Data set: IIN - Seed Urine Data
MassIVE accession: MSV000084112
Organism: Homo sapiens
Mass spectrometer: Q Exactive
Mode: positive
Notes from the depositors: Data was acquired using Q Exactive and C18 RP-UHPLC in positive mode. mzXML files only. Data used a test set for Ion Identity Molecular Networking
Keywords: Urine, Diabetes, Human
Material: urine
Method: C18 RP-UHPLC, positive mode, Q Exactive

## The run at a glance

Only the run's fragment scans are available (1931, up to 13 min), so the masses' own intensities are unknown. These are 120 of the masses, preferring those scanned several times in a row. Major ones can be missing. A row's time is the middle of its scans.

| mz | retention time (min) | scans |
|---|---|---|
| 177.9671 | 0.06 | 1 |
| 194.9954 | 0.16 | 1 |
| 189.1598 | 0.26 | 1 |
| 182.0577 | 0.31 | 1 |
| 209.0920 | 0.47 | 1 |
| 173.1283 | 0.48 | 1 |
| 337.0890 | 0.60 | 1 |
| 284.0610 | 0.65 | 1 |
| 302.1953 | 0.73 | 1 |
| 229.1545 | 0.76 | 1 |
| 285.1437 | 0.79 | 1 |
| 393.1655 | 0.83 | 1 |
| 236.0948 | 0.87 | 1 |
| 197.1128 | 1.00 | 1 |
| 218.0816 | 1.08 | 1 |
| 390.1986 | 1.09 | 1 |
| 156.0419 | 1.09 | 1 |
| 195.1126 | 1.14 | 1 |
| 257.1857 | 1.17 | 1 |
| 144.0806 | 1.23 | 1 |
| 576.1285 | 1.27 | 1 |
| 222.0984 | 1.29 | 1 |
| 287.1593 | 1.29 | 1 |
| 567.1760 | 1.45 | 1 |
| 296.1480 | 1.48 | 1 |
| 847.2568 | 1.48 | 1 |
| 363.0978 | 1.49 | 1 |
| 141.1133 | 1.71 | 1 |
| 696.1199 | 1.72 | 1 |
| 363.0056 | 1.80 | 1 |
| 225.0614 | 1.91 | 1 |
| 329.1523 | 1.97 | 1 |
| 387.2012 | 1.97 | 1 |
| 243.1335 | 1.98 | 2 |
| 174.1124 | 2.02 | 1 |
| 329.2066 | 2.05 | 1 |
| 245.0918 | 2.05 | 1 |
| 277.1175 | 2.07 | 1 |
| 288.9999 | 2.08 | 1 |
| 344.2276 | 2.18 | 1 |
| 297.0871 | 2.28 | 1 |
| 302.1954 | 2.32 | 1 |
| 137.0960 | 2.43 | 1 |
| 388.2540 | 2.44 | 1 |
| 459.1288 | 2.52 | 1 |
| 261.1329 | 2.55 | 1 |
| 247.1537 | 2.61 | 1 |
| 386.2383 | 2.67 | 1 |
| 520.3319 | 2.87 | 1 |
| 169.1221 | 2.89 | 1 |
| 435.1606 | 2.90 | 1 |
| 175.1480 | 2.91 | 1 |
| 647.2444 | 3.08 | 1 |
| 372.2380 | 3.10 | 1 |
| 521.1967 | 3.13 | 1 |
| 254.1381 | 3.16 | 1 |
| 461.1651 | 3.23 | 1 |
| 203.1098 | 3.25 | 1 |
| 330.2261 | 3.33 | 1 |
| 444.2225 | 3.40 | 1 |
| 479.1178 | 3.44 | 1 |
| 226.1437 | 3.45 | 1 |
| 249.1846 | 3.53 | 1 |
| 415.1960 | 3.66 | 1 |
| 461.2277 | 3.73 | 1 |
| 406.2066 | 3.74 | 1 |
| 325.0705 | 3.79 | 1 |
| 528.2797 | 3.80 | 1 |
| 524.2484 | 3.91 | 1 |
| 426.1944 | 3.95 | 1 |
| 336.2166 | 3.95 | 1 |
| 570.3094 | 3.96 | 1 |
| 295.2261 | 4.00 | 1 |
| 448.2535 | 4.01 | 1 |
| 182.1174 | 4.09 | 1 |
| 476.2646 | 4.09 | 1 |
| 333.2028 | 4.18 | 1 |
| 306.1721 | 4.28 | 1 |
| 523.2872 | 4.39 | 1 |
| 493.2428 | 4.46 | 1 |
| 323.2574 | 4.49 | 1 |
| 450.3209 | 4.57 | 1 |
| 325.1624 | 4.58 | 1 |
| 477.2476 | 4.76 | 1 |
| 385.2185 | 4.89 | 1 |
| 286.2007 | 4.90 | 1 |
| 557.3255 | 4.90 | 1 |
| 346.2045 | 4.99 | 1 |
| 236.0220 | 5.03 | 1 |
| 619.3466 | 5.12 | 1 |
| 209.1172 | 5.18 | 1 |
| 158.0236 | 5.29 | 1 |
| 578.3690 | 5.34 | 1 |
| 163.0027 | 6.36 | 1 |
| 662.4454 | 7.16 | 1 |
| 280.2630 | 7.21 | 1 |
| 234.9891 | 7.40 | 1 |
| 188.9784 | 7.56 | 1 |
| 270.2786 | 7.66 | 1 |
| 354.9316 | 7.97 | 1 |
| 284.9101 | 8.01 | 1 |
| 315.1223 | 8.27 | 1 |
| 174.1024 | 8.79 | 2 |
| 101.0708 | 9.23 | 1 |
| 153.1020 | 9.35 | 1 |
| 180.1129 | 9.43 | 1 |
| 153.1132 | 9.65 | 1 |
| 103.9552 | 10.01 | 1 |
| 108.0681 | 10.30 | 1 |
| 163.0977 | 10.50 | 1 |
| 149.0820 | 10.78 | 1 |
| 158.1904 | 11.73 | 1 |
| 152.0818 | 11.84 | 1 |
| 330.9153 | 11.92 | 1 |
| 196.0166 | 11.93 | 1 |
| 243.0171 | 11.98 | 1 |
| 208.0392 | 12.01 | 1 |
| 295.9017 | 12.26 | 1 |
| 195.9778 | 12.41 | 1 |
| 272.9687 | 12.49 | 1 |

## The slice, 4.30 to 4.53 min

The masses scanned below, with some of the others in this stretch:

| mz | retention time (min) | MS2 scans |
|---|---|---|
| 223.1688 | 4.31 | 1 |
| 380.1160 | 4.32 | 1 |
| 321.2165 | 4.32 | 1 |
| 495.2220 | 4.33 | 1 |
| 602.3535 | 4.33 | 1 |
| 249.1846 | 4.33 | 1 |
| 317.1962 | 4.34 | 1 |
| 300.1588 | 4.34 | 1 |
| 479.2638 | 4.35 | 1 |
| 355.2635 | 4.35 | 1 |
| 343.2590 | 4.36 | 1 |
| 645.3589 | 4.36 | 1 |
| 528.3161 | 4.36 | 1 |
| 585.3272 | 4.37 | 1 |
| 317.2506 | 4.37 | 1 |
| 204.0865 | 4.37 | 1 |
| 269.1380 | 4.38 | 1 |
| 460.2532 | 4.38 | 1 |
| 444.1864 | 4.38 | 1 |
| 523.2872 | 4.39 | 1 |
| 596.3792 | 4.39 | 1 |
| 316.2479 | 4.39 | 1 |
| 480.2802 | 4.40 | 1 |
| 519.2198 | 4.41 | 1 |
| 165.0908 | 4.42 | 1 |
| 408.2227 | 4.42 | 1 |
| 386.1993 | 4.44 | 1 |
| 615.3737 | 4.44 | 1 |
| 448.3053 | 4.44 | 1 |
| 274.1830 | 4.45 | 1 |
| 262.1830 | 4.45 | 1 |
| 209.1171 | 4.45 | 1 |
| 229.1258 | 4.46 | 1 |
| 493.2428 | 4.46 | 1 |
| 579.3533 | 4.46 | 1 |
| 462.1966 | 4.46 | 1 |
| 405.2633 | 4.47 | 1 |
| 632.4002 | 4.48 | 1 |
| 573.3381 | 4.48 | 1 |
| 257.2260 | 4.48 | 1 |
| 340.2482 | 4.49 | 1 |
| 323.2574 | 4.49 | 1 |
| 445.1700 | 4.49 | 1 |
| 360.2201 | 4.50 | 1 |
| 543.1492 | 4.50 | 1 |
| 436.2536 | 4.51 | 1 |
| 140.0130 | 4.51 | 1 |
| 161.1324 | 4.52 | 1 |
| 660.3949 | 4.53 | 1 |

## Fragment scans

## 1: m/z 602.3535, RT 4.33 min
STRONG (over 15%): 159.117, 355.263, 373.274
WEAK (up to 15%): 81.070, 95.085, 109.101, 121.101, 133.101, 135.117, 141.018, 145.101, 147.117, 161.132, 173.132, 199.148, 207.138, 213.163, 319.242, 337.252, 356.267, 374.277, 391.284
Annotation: Ion formula C30H52NO11+; adduct and structure open.

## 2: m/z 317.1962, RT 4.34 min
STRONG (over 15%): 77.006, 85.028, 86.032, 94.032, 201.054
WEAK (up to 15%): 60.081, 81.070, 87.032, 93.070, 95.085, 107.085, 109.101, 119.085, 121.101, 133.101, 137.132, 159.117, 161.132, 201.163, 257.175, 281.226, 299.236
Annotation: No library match. Formula: undetermined. Low-mass fragments fit 137.132 C10H17+, 107.085 C8H11+, 95.085 C7H11+, 85.028 C4H5O2+, 81.070 C6H9+, 60.081 C3H10N+. Possible markers: 85.028 (the acylcarnitine marker).

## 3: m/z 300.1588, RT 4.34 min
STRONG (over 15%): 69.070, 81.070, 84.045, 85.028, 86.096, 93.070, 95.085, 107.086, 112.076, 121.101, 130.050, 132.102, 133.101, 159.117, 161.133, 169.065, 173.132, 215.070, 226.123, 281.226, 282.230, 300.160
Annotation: Likely formula C18H21NO3 ([M+H]+, ion C18H22NO3+).
Chance of each structure for C18H21NO3 [M+H]+:
O=C(C=CC=CC=Cc1ccc(O)c(O)c1)N1CCCCC1: 0.44
O=C(CC=CC=Cc1ccc2c(c1)OCO2)N1CCCCC1: 0.03
something else: 0.53
Annotated peaks:
69.070 C5H9+
81.070 C6H9+
84.045 C4H6NO+
85.028 C4H5O2+
86.096 C5H12N+
93.070 C7H9+
95.085 C7H11+
107.086 C8H11+ (C10H11NO3 lost)
112.076 C6H10NO+ (C12H12O2 lost)
121.101 C9H13+ (C9H9NO3 lost)
130.050 C5H8NO3+ (C13H14 lost)
132.102 C6H14NO2+ (C12H8O lost)
133.101 C10H13+ (C8H9NO3 lost)
159.117 C12H15+ (C6H7NO3 lost)
161.133 C12H17+ (C6H5NO3 lost)
169.065 C12H9O+ (C6H13NO2 lost)
173.132 C13H17+ (C5H5NO3 lost)
215.070 C13H11O3+ (C5H11N lost)
226.123 C15H16NO+ (C3H6O2 lost)
300.160 C18H22NO3+ precursor

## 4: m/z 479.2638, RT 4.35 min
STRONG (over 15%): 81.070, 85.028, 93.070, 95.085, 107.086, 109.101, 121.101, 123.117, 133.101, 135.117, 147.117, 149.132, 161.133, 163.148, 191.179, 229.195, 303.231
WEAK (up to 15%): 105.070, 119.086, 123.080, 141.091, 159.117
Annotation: Best ion formula, uncertain: C26H39O8+.
Annotated peaks:
81.070 C6H9+
85.028 C4H5O2+
93.070 C7H9+
95.085 C7H11+
105.070 C8H9+
107.086 C8H11+
109.101 C8H13+
119.086 C9H11+
121.101 C9H13+
123.080 C8H11O+
123.117 C9H15+
133.101 C10H13+
135.117 C10H15+
141.091 C8H13O2+
147.117 C11H15+
149.132 C11H17+
159.117 C12H15+
161.133 C12H17+
163.148 C12H19+
191.179 C14H23+
229.195 C17H25+
303.231 C20H31O2+ (C6H8O6 lost)

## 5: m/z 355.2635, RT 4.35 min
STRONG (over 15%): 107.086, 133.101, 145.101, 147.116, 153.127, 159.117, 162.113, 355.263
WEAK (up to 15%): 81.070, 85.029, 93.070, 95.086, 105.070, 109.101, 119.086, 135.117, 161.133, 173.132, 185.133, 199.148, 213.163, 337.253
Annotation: Ion formula C24H35O2+; adduct and structure open. Class: Steroids and steroid derivatives.
Annotated peaks:
81.070 C6H9+
85.029 C4H5O2+
93.070 C7H9+
95.086 C7H11+
105.070 C8H9+
107.086 C8H11+
109.101 C8H13+
119.086 C9H11+
133.101 C10H13+
135.117 C10H15+
145.101 C11H13+
147.116 C11H15+
153.127 C10H17O+
159.117 C12H15+ (C12H20O2 lost)
161.133 C12H17+ (C12H18O2 lost)
173.132 C13H17+ (C11H18O2 lost)
185.133 C14H17+ (C10H18O2 lost)
199.148 C15H19+ (C9H16O2 lost)
213.163 C16H21+ (C8H14O2 lost)
337.253 C24H33O+ (H2O lost)
355.263 C24H35O2+ precursor

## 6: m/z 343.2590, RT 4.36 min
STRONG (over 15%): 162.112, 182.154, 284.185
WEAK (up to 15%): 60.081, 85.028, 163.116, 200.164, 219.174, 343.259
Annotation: Best ion formula, uncertain: C18H35N2O4+.
Annotated peaks:
85.028 C4H5O2+
162.112 C7H16NO3+ (C11H19NO lost)
182.154 C11H20NO+ (C7H15NO3 lost)
200.164 C11H22NO2+ (C7H13NO2 lost)
219.174 C15H23O+
284.185 C15H26NO4+ (C3H9N lost)
343.259 C18H35N2O4+ precursor

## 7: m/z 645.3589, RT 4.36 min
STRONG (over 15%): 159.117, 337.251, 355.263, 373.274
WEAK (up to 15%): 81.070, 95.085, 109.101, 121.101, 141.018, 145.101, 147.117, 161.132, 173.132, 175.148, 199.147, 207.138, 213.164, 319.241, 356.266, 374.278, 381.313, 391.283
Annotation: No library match. Candidate ion formulas, none certain: C34H54NaO10+, score 0.09. Low-mass fragments fit 173.132 C13H17+, 161.132 C12H17+, 159.117 C12H15+, 147.117 C11H15+.

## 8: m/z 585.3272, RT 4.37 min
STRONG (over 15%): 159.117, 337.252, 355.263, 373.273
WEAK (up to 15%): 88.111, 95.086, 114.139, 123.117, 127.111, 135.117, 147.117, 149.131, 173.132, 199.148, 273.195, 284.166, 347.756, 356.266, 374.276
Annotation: Ion formula C30H49O11+; adduct and structure open. Class: Steroids and steroid derivatives.
Chance of each structure for C30H48O11 [M+H]+:
hyocholate 6-O-(beta-glucuronate), CC(CCC(=O)O)C1CCC2C3C(O)C(OC4OC(C(=O)O)C(O)C(O)C4O)C4CC(O)CCC4(C)C3CCC12C: 0.08
CC(CCC(=O)O)C1CCC2C3C(OC4OC(C(=O)O)C(O)C(O)C4O)C(O)C4CC(O)CCC4(C)C3CCC12C: 0.06
something else: 0.86
Annotated peaks:
123.117 C9H15+
127.111 C8H15O+
135.117 C10H15+
147.117 C11H15+
159.117 C12H15+
173.132 C13H17+
199.148 C15H19+
355.263 C24H35O2+
373.273 C24H37O3+

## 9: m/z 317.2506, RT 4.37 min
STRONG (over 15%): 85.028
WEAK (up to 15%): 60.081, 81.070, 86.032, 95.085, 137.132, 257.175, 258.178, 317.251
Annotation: Best ion formula, uncertain: C17H34NO4+. The selected precursor is its M+1 isotope peak.

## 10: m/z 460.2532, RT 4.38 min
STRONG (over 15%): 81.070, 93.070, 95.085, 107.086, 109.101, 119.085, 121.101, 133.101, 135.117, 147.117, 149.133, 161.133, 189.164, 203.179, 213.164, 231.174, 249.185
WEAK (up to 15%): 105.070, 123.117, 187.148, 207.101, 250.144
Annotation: Likely formula C22H34O9 ([M+NH4]+, ion C22H38NO9+).
Annotated peaks:
81.070 C6H9+
93.070 C7H9+
95.085 C7H11+
105.070 C8H9+
107.086 C8H11+
109.101 C8H13+
119.085 C9H11+
121.101 C9H13+
123.117 C9H15+
133.101 C10H13+
135.117 C10H15+
147.117 C11H15+
149.133 C11H17+
161.133 C12H17+
187.148 C14H19+
189.164 C14H21+
203.179 C15H23+
207.101 C12H15O3+
213.164 C16H21+
231.174 C16H23O+
249.185 C16H25O2+
250.144 C14H20NO3+

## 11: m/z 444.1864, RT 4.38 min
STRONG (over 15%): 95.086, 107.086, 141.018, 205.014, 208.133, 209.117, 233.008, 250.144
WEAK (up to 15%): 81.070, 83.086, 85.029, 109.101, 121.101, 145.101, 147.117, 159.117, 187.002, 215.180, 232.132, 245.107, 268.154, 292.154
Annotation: Likely formula C20H29NO10 ([M+H]+, ion C20H30NO10+).
Annotated peaks:
81.070 C6H9+
83.086 C6H11+
85.029 C4H5O2+
95.086 C7H11+
107.086 C8H11+
109.101 C8H13+
121.101 C9H13+
141.018 C6H5O4+
145.101 C11H13+
147.117 C11H15+
159.117 C12H15+
208.133 C12H18NO2+
209.117 C12H17O3+
215.180 C16H23+
232.132 C14H18NO2+
250.144 C14H20NO3+ (C6H10O7 lost)
268.154 C14H22NO4+ (C6H8O6 lost)
292.154 C16H22NO4+ (C4H8O6 lost)

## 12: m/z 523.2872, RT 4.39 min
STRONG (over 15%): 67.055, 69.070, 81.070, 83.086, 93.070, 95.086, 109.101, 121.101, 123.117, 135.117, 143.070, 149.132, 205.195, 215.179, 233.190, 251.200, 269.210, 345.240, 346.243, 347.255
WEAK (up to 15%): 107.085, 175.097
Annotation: Likely formula C23H39NO11 ([M+NH4]+, ion C23H43N2O11+).
Annotated peaks:
67.055 C5H7+
69.070 C5H9+
81.070 C6H9+
83.086 C6H11+
93.070 C7H9+
95.086 C7H11+
107.085 C8H11+
109.101 C8H13+
121.101 C9H13+
123.117 C9H15+
135.117 C10H15+
143.070 C7H11O3+
149.132 C11H17+
175.097 C8H15O4+
205.195 C15H25+
215.179 C16H23+
233.190 C16H25O+
251.200 C16H27O2+
269.210 C16H29O3+
347.255 C17H35N2O5+ (C6H8O6 lost)

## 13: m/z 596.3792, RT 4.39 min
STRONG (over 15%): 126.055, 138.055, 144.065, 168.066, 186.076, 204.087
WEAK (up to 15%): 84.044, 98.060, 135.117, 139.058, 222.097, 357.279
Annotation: [M+H]+ of C32H53NO9; a weak lead is CC(=O)NC1C(OC2CC3C4CCC(C(C)CCC(=O)O)C4(C)CCC3C3(C)CCC(O)CC23)OC(CO)C(O)C1O or something close to it. Class: Steroids and steroid derivatives.
Chance of each structure for C32H53NO9 [M+H]+:
CC(=O)NC1C(OC2CC3C4CCC(C(C)CCC(=O)O)C4(C)CCC3C3(C)CCC(O)CC23)OC(CO)C(O)C1O: 0.11
CC(=O)NC1C(OC2CCC3(C)C(C2)CC(O)C2C3CCC3(C)C(C(C)CCC(=O)O)CCC23)OC(CO)C(O)C1O: 0.08
CC(=O)NC1C(OC2CC3CC(O)CCC3(C)C3CCC4(C)C(C(C)CCC(=O)O)CCC4C23)OC(CO)C(O)C1O: 0.05
CC(=O)NC1C(OC2CCC3(C)C(CCC4C3CC(O)C3(C)C(C(C)CCC(=O)O)CCC43)C2)OC(CO)C(O)C1O: 0.05
CC(=O)NC1C(OC2CCC3(C)C(C2)C(O)CC2C4CCC(C(C)CCC(=O)O)C4(C)CCC23)OC(CO)C(O)C1O: 0.04
something else: 0.67
Annotated peaks:
84.044 C4H6NO+
98.060 C5H8NO+
126.055 C6H8NO2+
138.055 C7H8NO2+
144.065 C6H10NO3+
168.066 C8H10NO3+
186.076 C8H12NO4+
204.087 C8H14NO5+
357.279 C24H37O2+

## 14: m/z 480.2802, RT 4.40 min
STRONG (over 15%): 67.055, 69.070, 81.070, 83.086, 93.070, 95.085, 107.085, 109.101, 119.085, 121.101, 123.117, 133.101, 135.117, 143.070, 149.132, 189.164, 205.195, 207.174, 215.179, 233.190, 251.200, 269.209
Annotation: Likely formula C22H38O10 ([M+NH4]+, ion C22H42NO10+).
Annotated peaks:
67.055 C5H7+
69.070 C5H9+
81.070 C6H9+
83.086 C6H11+
93.070 C7H9+
95.085 C7H11+
107.085 C8H11+
109.101 C8H13+
119.085 C9H11+
121.101 C9H13+
123.117 C9H15+
133.101 C10H13+
135.117 C10H15+
143.070 C7H11O3+
149.132 C11H17+
189.164 C14H21+
205.195 C15H25+
207.174 C14H23O+
215.179 C16H23+
233.190 C16H25O+
251.200 C16H27O2+

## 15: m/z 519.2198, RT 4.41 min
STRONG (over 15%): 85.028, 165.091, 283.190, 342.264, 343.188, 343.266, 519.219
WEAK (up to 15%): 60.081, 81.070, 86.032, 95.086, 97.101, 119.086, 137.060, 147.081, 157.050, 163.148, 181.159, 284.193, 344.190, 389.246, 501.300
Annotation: Likely formula C25H36O10 ([M+Na]+, ion C25H36NaO10+). Class: Organooxygen compounds. Another ion of the same compound would help confirm this.
Annotated peaks:
81.070 C6H9+
85.028 C4H5O2+
95.086 C7H11+
97.101 C7H13+
119.086 C9H11+
137.060 C8H9O2+
147.081 C10H11O+
157.050 C7H9O4+
163.148 C12H19+
165.091 C10H13O2+
181.159 C12H21O+
283.190 C16H27O4+
343.188 C19H28NaO4+ (C6H8O6 lost)
519.219 C25H36NaO10+ precursor

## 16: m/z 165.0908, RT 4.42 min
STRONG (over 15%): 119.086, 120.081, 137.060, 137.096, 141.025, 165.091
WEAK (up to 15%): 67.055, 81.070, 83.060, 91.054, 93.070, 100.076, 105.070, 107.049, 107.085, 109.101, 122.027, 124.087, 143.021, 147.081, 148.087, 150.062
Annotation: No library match. Formula: undetermined. Neutral losses: H2O to 147.081, CO to 137.096, C2H4 to 137.060, CH2O2 to 119.086. Low-mass fragments fit 148.087 C8H10N3+, 137.096 C9H13O+, 137.060 C8H9O2+, 124.087 C6H10N3+, 120.081 C8H10N+, 119.086 C9H11+, 109.101 C8H13+, 107.085 C8H11+, 107.049 C7H7O+, 105.070 C8H9+, 93.070 C7H9+, 91.054 C7H7+, 81.070 C6H9+, 67.055 C5H7+. Possible markers: 120.081 (phenylalanine immonium), 91.054 (benzyl or tropylium).

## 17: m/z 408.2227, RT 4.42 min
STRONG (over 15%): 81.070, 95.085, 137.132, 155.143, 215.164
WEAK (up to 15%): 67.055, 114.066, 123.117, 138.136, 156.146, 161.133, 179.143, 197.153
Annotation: Likely formula C18H30O9 ([M+NH4]+, ion C18H34NO9+).
Annotated peaks:
67.055 C5H7+
81.070 C6H9+
95.085 C7H11+
123.117 C9H15+
137.132 C10H17+
155.143 C10H19O+
161.133 C12H17+
197.153 C12H21O2+
215.164 C12H23O3+ (C6H11NO6 lost)

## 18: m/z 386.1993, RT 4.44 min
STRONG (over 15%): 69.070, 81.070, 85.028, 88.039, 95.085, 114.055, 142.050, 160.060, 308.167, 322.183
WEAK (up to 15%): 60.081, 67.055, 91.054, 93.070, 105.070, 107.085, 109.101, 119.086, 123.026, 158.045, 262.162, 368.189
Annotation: Best ion formula, uncertain: C19H32NO5S+.
Annotated peaks:
60.081 C3H10N+
67.055 C5H7+
69.070 C5H9+
81.070 C6H9+
85.028 C4H5O2+
88.039 C3H6NO2+
91.054 C7H7+
93.070 C7H9+
95.085 C7H11+
105.070 C8H9+
107.085 C8H11+
109.101 C8H13+
114.055 C5H8NO2+
119.086 C9H11+
123.026 C7H7S+
142.050 C6H8NO3+
158.045 C6H8NO4+
160.060 C6H10NO4+
262.162 C16H24NS+ (C3H8O5 lost)
308.167 C17H26NO2S+ (C2H6O3 lost)
322.183 C18H28NO2S+ (CH2O2 + H2O lost)
368.189 C19H30NO4S+ (H2O lost)

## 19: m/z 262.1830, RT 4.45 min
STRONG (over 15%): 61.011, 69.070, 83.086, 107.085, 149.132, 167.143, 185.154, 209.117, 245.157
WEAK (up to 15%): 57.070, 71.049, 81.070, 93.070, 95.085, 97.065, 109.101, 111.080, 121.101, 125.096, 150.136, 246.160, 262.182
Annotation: Level 4: C13H28NO2S+.
Annotated peaks:
61.011 C2H5S+
69.070 C5H9+ (C8H19NO2S lost)
71.049 C4H7O+ (C9H21NOS lost)
81.070 C6H9+
83.086 C6H11+ (C7H17NO2S lost)
93.070 C7H9+
95.085 C7H11+
97.065 C6H9O+
107.085 C8H11+
109.101 C8H13+
111.080 C7H11O+
121.101 C9H13+
125.096 C8H13O+
149.132 C11H17+
167.143 C11H19O+
185.154 C11H21O2+ (C2H7NS lost)
245.157 C13H25O2S+ (NH3 lost)
262.182 C13H28NO2S+ precursor

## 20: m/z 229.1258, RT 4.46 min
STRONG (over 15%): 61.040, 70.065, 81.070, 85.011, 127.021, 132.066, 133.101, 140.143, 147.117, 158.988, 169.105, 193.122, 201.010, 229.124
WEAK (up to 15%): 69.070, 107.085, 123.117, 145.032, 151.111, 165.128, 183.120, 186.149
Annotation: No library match. Formula: undetermined. Neutral losses: CH2O2 to 183.120, C2H4O2 to 169.105. Low-mass fragments fit 165.128 C11H17O+, 151.111 C10H15O+, 132.066 C5H10NO3+, 123.117 C9H15+, 107.085 C8H11+, 81.070 C6H9+, 70.065 C4H8N+, 69.070 C5H9+. Possible markers: 70.065 (proline immonium).

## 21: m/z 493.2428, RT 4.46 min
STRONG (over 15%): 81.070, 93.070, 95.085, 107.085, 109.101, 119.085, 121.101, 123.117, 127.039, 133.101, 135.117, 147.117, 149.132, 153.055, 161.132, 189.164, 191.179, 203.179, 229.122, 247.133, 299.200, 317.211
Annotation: Best ion formula, uncertain: C26H37O9+.
Annotated peaks:
81.070 C6H9+
93.070 C7H9+
95.085 C7H11+
107.085 C8H11+
109.101 C8H13+
119.085 C9H11+
121.101 C9H13+
123.117 C9H15+
127.039 C6H7O3+
133.101 C10H13+
135.117 C10H15+
147.117 C11H15+
149.132 C11H17+
153.055 C8H9O3+
161.132 C12H17+
189.164 C14H21+
191.179 C14H23+
203.179 C15H23+
229.122 C15H17O2+
247.133 C15H19O3+
299.200 C20H27O2+ (C6H10O7 lost)
317.211 C20H29O3+ (C6H8O6 lost)

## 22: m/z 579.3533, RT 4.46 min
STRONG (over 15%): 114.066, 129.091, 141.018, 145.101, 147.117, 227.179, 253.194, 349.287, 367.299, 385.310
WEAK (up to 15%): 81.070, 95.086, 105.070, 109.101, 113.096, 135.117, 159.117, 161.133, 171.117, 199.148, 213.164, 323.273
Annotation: Ion formula C32H51O9+; adduct and structure open. Class: Steroids and steroid derivatives.
Annotated peaks:
81.070 C6H9+
95.086 C7H11+
105.070 C8H9+
109.101 C8H13+
113.096 C7H13O+
129.091 C7H13O2+
135.117 C10H15+
141.018 C6H5O4+
145.101 C11H13+
147.117 C11H15+
159.117 C12H15+
161.133 C12H17+
171.117 C13H15+
199.148 C15H19+
213.164 C16H21+
227.179 C17H23+
323.273 C24H35+
349.287 C26H37+
367.299 C26H39O+
385.310 C26H41O2+ (C6H10O7 lost)

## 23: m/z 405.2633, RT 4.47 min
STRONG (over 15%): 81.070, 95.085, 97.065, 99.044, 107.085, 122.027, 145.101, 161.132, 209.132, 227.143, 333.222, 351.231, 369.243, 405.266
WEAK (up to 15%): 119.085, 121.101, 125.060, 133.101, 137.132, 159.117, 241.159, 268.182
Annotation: [M+H]+ of C24H36O5; a weak lead is 7alpha,12alpha-dihydroxy-3-oxochol-4-en-24-oate, CC(CCC(=O)O)C1CCC2C3C(O)CC4=CC(=O)CCC4(C)C3CC(O)C12C or something close to it. Class: Steroids and steroid derivatives.
Chance of each structure for C24H36O5 [M+H]+:
7alpha,12alpha-dihydroxy-3-oxochol-4-en-24-oate, CC(CCC(=O)O)C1CCC2C3C(O)CC4=CC(=O)CCC4(C)C3CC(O)C12C: 0.36
3alpha,12alpha-Dihydroxy-6-oxo-5beta-chol-7-en-24-oic Acid, CC(CCC(=O)O)C1CCC2C3=CC(=O)C4CC(O)CCC4(C)C3CC(O)C21C: 0.12
something else: 0.52
Annotated peaks:
81.070 C6H9+
95.085 C7H11+
97.065 C6H9O+
99.044 C5H7O2+
107.085 C8H11+
119.085 C9H11+
121.101 C9H13+
125.060 C7H9O2+
133.101 C10H13+
137.132 C10H17+
145.101 C11H13+
159.117 C12H15+
161.132 C12H17+
209.132 C16H17+
227.143 C16H19O+ (C8H18O4 lost)
241.159 C17H21O+ (C7H16O4 lost)
268.182 C19H24O+•
333.222 C24H29O+
351.231 C24H31O2+ (3 H2O lost)
369.243 C24H33O3+ (2 H2O lost)
405.266 C24H37O5+ precursor

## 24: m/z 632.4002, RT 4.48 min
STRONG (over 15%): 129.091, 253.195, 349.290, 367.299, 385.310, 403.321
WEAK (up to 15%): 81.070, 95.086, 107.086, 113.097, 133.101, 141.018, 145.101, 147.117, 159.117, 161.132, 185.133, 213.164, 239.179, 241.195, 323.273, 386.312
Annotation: Likely formula C32H54O11 ([M+NH4]+, ion C32H58NO11+). Class: Steroids and steroid derivatives.
Annotated peaks:
81.070 C6H9+
95.086 C7H11+
107.086 C8H11+
113.097 C7H13O+
129.091 C7H13O2+
133.101 C10H13+
141.018 C6H5O4+
145.101 C11H13+
147.117 C11H15+
159.117 C12H15+
161.132 C12H17+
185.133 C14H17+
213.164 C16H21+
239.179 C18H23+
241.195 C18H25+
253.195 C19H25+
323.273 C24H35+
403.321 C26H43O3+

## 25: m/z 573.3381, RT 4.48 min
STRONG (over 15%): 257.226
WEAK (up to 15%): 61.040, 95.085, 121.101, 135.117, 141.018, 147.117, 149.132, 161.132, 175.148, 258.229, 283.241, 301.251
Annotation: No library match. Candidate ion formulas, none certain: C28H49N2O10+, score 0.55. Under C28H49N2O10+: assigned ions: 301.251 C21H33O+, 283.241 C21H31+, 257.226 C19H29+, 175.148 C13H19+, 161.132 C12H17+, 147.117 C11H15+, 141.018 C6H5O4+, 95.085 C7H11+.

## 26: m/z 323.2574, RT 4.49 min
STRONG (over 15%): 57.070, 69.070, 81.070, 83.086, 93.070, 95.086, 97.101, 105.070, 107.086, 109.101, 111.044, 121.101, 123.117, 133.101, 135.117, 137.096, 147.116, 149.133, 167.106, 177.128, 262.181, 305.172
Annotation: Ion formula C20H35O3+; adduct and structure open.
Annotated peaks:
57.070 C4H9+
69.070 C5H9+
81.070 C6H9+
83.086 C6H11+
93.070 C7H9+
95.086 C7H11+
97.101 C7H13+
105.070 C8H9+
107.086 C8H11+
109.101 C8H13+
111.044 C6H7O2+
121.101 C9H13+
123.117 C9H15+
133.101 C10H13+ (C10H22O3 lost)
135.117 C10H15+ (C10H20O3 lost)
137.096 C9H13O+ (C11H22O2 lost)
147.116 C11H15+ (C9H20O3 lost)
149.133 C11H17+ (C9H18O3 lost)
167.106 C10H15O2+ (C10H20O lost)
177.128 C12H17O+ (C8H18O2 lost)

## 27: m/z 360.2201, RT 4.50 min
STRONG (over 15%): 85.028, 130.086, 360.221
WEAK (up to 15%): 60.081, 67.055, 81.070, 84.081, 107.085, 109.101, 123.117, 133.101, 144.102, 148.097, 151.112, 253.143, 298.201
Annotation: Best ion formula, uncertain: C18H34NO4S+.
Annotated peaks:
60.081 C3H10N+
67.055 C5H7+
81.070 C6H9+
84.081 C5H10N+
85.028 C4H5O2+
109.101 C8H13+
123.117 C9H15+
130.086 C6H12NO2+
133.101 C10H13+
144.102 C7H14NO2+
148.097 C6H14NO3+
151.112 C10H15O+
253.143 C14H21O4+
298.201 C16H28NO4+ (C2H6S lost)
360.221 C18H34NO4S+ precursor

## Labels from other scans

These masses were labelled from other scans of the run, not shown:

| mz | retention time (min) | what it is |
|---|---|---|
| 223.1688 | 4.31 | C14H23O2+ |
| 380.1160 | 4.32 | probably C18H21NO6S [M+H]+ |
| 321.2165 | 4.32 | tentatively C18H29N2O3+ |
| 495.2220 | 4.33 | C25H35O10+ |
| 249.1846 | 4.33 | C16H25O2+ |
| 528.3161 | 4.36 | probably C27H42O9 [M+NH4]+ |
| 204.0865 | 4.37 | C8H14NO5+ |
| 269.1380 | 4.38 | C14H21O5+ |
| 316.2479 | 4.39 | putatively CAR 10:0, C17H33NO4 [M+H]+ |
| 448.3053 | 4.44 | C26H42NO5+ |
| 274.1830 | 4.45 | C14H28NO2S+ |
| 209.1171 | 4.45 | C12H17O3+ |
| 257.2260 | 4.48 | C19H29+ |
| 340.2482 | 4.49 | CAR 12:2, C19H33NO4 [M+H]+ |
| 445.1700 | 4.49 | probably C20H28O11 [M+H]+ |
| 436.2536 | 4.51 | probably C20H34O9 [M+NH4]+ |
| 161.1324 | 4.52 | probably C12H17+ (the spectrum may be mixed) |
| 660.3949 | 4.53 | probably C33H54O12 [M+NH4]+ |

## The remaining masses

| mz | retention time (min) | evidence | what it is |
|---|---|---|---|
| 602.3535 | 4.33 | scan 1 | probably C30H52NO11+ |
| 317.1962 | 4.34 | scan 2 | unassigned |
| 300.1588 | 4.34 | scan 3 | probably C18H21NO3 [M+H]+ |
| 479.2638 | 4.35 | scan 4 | tentatively C26H39O8+ |
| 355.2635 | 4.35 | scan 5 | C24H35O2+ |
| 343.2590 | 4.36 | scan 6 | tentatively C18H35N2O4+ |
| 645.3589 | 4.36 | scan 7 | unassigned |
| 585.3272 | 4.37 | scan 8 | C30H49O11+ |
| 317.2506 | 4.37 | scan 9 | perhaps an isotope peak of C17H34NO4+ |
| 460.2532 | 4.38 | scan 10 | probably C22H34O9 [M+NH4]+ |
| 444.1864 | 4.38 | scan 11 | probably C20H29NO10 [M+H]+ |
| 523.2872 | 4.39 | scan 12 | probably C23H39NO11 [M+NH4]+ |
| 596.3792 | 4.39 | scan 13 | tentatively CC(=O)NC1C(OC2CC3C4CCC(C(C)CCC(=O)O)C4(C)CCC3C3(C)CCC(O)CC23)OC(CO)C(O)C1O or an isomer, C32H53NO9 [M+H]+ |
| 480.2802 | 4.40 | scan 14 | probably C22H38O10 [M+NH4]+ |
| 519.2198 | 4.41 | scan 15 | probably C25H36O10 [M+Na]+ |
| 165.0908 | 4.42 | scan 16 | unassigned |
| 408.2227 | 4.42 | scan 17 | probably C18H30O9 [M+NH4]+ |
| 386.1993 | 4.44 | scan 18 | tentatively C19H32NO5S+ |
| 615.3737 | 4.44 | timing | probably [M+H]+ of the molecule that gives 632.4002 (C32H54O11) |
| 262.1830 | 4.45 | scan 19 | C13H28NO2S+ |
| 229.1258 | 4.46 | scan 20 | unassigned |
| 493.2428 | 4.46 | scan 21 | tentatively C26H37O9+ |
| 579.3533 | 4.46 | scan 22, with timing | probably [M+H-2H2O]+ of the molecule that gives 632.4002 (C32H54O11) |
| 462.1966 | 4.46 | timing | probably [M+NH4]+ of the molecule that gives 445.1700 (C20H28O11) |
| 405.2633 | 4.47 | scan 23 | tentatively 7alpha,12alpha-dihydroxy-3-oxochol-4-en-24-oate or an isomer, C24H36O5 [M+H]+ |
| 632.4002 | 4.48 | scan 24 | probably C32H54O11 [M+NH4]+ |
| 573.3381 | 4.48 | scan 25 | unassigned |
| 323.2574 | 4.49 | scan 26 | C20H35O3+ |
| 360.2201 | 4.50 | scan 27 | tentatively C18H34NO4S+ |
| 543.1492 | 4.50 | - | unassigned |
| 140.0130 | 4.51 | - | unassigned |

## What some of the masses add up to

- At 4.48 min, 3 masses probably come from one molecule, C32H54O11: 632.4002 [M+NH4]+, 615.3737 [M+H]+ and 579.3533 [M+H-2H2O]+.
- At 4.49 min, 2 masses probably come from one molecule, C20H28O11: 445.1700 [M+H]+ and 462.1966 [M+NH4]+.